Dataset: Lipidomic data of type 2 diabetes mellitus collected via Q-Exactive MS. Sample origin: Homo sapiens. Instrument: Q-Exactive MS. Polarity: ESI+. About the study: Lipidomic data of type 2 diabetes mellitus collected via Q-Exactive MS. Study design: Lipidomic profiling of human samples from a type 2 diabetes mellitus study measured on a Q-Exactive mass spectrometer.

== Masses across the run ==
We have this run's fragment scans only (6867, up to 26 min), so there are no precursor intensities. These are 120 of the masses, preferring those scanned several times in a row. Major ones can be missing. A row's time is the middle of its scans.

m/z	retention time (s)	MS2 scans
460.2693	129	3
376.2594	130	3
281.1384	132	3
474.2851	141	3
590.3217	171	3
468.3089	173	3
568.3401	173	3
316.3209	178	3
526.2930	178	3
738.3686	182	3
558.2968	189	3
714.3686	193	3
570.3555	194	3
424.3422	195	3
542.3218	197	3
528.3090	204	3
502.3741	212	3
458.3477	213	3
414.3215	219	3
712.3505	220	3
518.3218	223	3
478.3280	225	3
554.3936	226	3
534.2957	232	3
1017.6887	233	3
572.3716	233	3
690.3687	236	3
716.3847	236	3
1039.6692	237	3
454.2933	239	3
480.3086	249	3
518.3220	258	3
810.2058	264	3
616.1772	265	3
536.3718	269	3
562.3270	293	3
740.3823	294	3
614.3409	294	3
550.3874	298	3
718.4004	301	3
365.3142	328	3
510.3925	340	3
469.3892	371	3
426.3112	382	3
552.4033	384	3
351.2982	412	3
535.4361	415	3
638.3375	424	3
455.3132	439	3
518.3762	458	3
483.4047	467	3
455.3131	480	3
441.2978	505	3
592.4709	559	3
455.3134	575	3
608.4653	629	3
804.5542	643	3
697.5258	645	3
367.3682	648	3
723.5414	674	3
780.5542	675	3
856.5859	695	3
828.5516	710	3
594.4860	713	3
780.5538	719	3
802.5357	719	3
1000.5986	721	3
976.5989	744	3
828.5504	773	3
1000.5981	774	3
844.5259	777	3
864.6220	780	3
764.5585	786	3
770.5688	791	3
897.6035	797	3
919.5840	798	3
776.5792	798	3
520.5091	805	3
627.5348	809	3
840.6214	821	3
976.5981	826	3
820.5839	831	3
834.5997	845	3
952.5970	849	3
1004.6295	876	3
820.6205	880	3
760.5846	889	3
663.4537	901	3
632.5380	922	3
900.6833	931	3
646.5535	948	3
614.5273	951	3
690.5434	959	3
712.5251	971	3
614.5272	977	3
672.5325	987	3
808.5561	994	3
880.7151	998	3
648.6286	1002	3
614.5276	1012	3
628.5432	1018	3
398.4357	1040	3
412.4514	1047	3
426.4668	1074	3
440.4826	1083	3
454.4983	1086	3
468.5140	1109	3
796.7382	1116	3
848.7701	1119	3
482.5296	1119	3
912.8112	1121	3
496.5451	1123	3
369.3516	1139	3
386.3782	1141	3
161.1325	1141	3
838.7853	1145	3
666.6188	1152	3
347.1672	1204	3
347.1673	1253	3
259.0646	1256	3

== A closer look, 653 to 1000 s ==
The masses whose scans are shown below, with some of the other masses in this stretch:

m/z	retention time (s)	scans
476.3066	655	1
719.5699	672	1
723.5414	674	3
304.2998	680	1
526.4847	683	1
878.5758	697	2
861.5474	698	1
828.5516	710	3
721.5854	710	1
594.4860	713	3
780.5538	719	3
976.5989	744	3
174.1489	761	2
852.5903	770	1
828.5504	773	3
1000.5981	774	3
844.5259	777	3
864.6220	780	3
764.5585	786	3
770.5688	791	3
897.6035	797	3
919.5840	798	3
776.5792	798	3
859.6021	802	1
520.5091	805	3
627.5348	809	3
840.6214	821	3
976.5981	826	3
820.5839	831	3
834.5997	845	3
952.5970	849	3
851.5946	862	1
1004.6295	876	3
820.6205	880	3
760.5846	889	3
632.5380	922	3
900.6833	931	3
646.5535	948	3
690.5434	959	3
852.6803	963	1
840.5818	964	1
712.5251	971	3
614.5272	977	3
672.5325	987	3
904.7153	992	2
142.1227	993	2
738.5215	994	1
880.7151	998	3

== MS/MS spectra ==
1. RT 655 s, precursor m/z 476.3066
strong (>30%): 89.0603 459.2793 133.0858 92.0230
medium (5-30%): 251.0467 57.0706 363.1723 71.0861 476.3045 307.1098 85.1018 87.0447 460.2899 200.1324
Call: Likely decaethylene glycol, OCCOCCOCCOCCOCCOCCOCCOCCOCCOCCO (C20H42O11, [M+NH4]+).
Peak formulas, by exact mass:
- m/z 57.0706 C4H9+
- m/z 71.0861 C5H11+
- m/z 85.1018 C6H13+
- m/z 87.0447 C4H7O2+
- m/z 89.0603 C4H9O2+
- m/z 133.0858 C6H13O3+
- m/z 476.3045 C20H46NO11+ precursor
Ranked candidates for C20H42O11 [M+NH4]+:
- 0.73 decaethylene glycol, OCCOCCOCCOCCOCCOCCOCCOCCOCCOCCO
- 0.27 none of these

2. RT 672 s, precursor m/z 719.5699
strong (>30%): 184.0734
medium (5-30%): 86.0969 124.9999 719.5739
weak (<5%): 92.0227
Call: C39H80N2O7P+; most likely C39H79N2O7P as [M+H]+. No structure assigned.
Peak formulas, by exact mass:
- m/z 86.0969 C5H12N+
- m/z 124.9999 C2H6O4P+
- m/z 184.0734 C5H15NO4P+
- m/z 719.5739 C39H80N2O7P+ precursor

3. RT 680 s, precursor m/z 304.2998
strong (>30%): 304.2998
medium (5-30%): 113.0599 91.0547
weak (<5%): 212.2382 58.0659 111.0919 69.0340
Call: Composition C21H38N+; not identified further.

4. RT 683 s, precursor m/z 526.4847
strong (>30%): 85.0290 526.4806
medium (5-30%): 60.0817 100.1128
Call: By mass alone: 100.1128 C6H14N+, 85.0290 C4H5O2+. Formula candidates: C32H64NO4+ 0.48. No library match.

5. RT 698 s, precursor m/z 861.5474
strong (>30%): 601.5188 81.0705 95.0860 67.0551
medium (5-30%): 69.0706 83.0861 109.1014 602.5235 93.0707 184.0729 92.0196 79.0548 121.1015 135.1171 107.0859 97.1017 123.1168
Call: Composition C45H82O13P+; not identified further. Likely class: Glycerophospholipids.
Peak formulas, by exact mass:
- m/z 67.0551 C5H7+
- m/z 69.0706 C5H9+
- m/z 79.0548 C6H7+
- m/z 81.0705 C6H9+
- m/z 83.0861 C6H11+
- m/z 93.0707 C7H9+
- m/z 95.0860 C7H11+
- m/z 97.1017 C7H13+
- m/z 107.0859 C8H11+
- m/z 109.1014 C8H13+
- m/z 121.1015 C9H13+
- m/z 123.1168 C9H15+
- m/z 135.1171 C10H15+

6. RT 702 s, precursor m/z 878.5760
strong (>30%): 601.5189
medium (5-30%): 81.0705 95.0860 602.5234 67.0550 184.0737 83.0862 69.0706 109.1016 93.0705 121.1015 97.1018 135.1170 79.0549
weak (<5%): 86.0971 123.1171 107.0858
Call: phosphatidylinositol; PI 36:3; C45H81O13P; [M+NH4]+.
Peak formulas, by exact mass:
- m/z 67.0550 C5H7+
- m/z 69.0706 C5H9+
- m/z 79.0549 C6H7+
- m/z 81.0705 C6H9+
- m/z 83.0862 C6H11+
- m/z 93.0705 C7H9+
- m/z 95.0860 C7H11+
- m/z 97.1018 C7H13+
- m/z 107.0858 C8H11+
- m/z 109.1016 C8H13+
- m/z 121.1015 C9H13+
- m/z 123.1171 C9H15+
- m/z 135.1170 C10H15+

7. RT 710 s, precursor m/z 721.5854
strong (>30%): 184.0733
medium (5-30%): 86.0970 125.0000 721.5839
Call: Probably SM 34:0;O3, C39H81N2O7P, as [M+H]+. Another ion of the same compound would help confirm this.
Peak formulas, by exact mass:
- m/z 86.0970 C5H12N+
- m/z 125.0000 C2H6O4P+
- m/z 184.0733 C5H15NO4P+
- m/z 721.5839 C39H82N2O7P+ precursor

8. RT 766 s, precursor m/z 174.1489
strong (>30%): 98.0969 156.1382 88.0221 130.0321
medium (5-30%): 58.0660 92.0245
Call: Composition C9H20NO2+; not identified further.
Peak formulas, by exact mass:
- m/z 58.0660 C3H8N+
- m/z 98.0969 C6H12N+
- m/z 156.1382 C9H18NO+

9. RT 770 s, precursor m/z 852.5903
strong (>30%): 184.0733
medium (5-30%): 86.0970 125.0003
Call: Tentatively the lipid PC 40:6;O (C48H84NO9P, [M+H]+). The selected precursor is its M+2 isotope peak.

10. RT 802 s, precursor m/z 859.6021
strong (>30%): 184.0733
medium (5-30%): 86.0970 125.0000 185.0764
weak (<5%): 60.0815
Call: Tentatively the lipid PC 42:8 (C50H84NO8P, [M+H]+). The selected precursor is its M+1 isotope peak.

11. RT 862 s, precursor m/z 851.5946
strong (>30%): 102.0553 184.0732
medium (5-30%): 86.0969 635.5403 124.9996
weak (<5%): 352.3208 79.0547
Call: By mass alone: 102.0553 C4H8NO2+, 86.0969 C5H12N+. No confident formula. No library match.

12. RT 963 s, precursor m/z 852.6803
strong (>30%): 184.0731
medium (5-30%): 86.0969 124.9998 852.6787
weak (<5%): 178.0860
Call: Tentatively the lipid PC O-42:4 (C50H94NO7P, [M+H]+).
Peak formulas, by exact mass:
- m/z 86.0969 C5H12N+
- m/z 124.9998 C2H6O4P+
- m/z 178.0860 C10H12NO2+
- m/z 184.0731 C5H15NO4P+
- m/z 852.6787 C50H95NO7P+ precursor

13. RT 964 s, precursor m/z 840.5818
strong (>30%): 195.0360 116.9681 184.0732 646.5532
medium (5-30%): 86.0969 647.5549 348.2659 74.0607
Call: By mass alone: 86.0969 C5H12N+, 74.0607 C3H8NO+. No confident formula. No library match.

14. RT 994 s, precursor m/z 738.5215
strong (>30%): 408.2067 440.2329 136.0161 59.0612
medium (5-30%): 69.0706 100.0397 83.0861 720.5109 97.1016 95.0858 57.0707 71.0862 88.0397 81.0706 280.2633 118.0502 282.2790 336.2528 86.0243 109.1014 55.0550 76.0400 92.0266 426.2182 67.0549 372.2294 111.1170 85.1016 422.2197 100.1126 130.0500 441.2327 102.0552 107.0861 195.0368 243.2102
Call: By mass alone: 130.0500 C5H8NO3+, 118.0502 C4H8NO3+, 111.1170 C8H15+, 109.1014 C8H13+, 107.0861 C8H11+, 102.0552 C4H8NO2+, 100.1126 C6H14N+, 100.0397 C4H6NO2+, 97.1016 C7H13+, 95.0858 C7H11+, 88.0397 C3H6NO2+, 86.0243 C3H4NO2+, 85.1016 C6H13+, 83.0861 C6H11+, 81.0706 C6H9+, 76.0400 C2H6NO2+, 71.0862 C5H11+, 69.0706 C5H9+, 67.0549 C5H7+. No confident formula. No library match.

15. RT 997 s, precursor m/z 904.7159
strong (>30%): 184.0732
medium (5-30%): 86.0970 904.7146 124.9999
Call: C54H99NO7P+; most likely C54H98NO7P as [M+H]+. No structure assigned.
Peak formulas, by exact mass:
- m/z 86.0970 C5H12N+
- m/z 124.9999 C2H6O4P+
- m/z 184.0732 C5H15NO4P+
- m/z 904.7146 C54H99NO7P+ precursor

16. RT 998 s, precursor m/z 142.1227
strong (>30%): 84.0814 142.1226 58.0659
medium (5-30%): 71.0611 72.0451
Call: C8H16NO+; most likely C8H15NO as [M+H]+. No structure assigned.
Peak formulas, by exact mass:
- m/z 58.0659 C3H8N+
- m/z 72.0451 C3H6NO+
- m/z 84.0814 C5H10N+
- m/z 142.1226 C8H16NO+ precursor

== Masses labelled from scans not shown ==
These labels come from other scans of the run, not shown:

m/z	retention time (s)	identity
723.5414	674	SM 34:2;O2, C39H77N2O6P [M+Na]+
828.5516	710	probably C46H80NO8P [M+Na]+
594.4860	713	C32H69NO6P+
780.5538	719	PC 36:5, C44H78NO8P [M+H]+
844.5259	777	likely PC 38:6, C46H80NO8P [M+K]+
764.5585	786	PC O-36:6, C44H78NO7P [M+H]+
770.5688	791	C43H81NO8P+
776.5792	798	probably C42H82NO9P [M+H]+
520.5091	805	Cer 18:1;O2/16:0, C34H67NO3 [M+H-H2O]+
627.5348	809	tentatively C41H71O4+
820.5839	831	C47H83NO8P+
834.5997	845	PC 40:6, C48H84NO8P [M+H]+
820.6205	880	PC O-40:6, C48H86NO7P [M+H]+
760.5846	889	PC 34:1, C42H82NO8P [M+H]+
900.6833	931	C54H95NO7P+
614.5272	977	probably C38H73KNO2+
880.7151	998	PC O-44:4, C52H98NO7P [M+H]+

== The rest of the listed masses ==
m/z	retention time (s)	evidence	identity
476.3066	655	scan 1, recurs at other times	likely decaethylene glycol, C20H42O11 [M+NH4]+, usually a lab contaminant (perhaps background, or a peak's tail)
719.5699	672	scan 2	probably C39H79N2O7P [M+H]+
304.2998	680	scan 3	probably C21H38N+
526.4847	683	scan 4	unassigned
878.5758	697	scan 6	PI 36:3, C45H81O13P [M+NH4]+
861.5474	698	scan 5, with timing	probably [M+H]+ of the molecule that gives 878.5758 (PI 36:3)
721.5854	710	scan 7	likely SM 34:0;O3, C39H81N2O7P [M+H]+
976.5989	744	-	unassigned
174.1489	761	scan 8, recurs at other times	C9H20NO2+ (perhaps background, or a peak's tail)
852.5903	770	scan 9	perhaps an isotope peak of C48H85NO9P+
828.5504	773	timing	probably [M+Na]+ of the molecule that gives 844.5259 (likely PC 38:6)
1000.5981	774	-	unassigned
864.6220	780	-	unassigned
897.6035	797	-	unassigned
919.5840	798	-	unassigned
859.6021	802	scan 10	perhaps an isotope peak of C50H85NO8P+
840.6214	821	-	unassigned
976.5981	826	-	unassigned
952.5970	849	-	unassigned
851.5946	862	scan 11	unassigned
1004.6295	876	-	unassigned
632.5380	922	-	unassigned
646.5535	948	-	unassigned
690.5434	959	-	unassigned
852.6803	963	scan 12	tentatively PC O-42:4, C50H94NO7P [M+H]+
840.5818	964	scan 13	unassigned
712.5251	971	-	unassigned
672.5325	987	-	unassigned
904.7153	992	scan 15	probably C54H98NO7P [M+H]+
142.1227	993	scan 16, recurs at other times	probably C8H15NO [M+H]+ (perhaps background, or a peak's tail)
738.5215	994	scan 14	unassigned

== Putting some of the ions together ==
- At 697 s, 2 masses probably come from one molecule, PI 36:3 (C45H81O13P): 878.5758 [M+NH4]+ and 861.5474 [M+H]+.
- At 777 s, 2 masses probably come from one molecule, likely PC 38:6 (C46H80NO8P): 844.5259 [M+K]+ and 828.5504 [M+Na]+.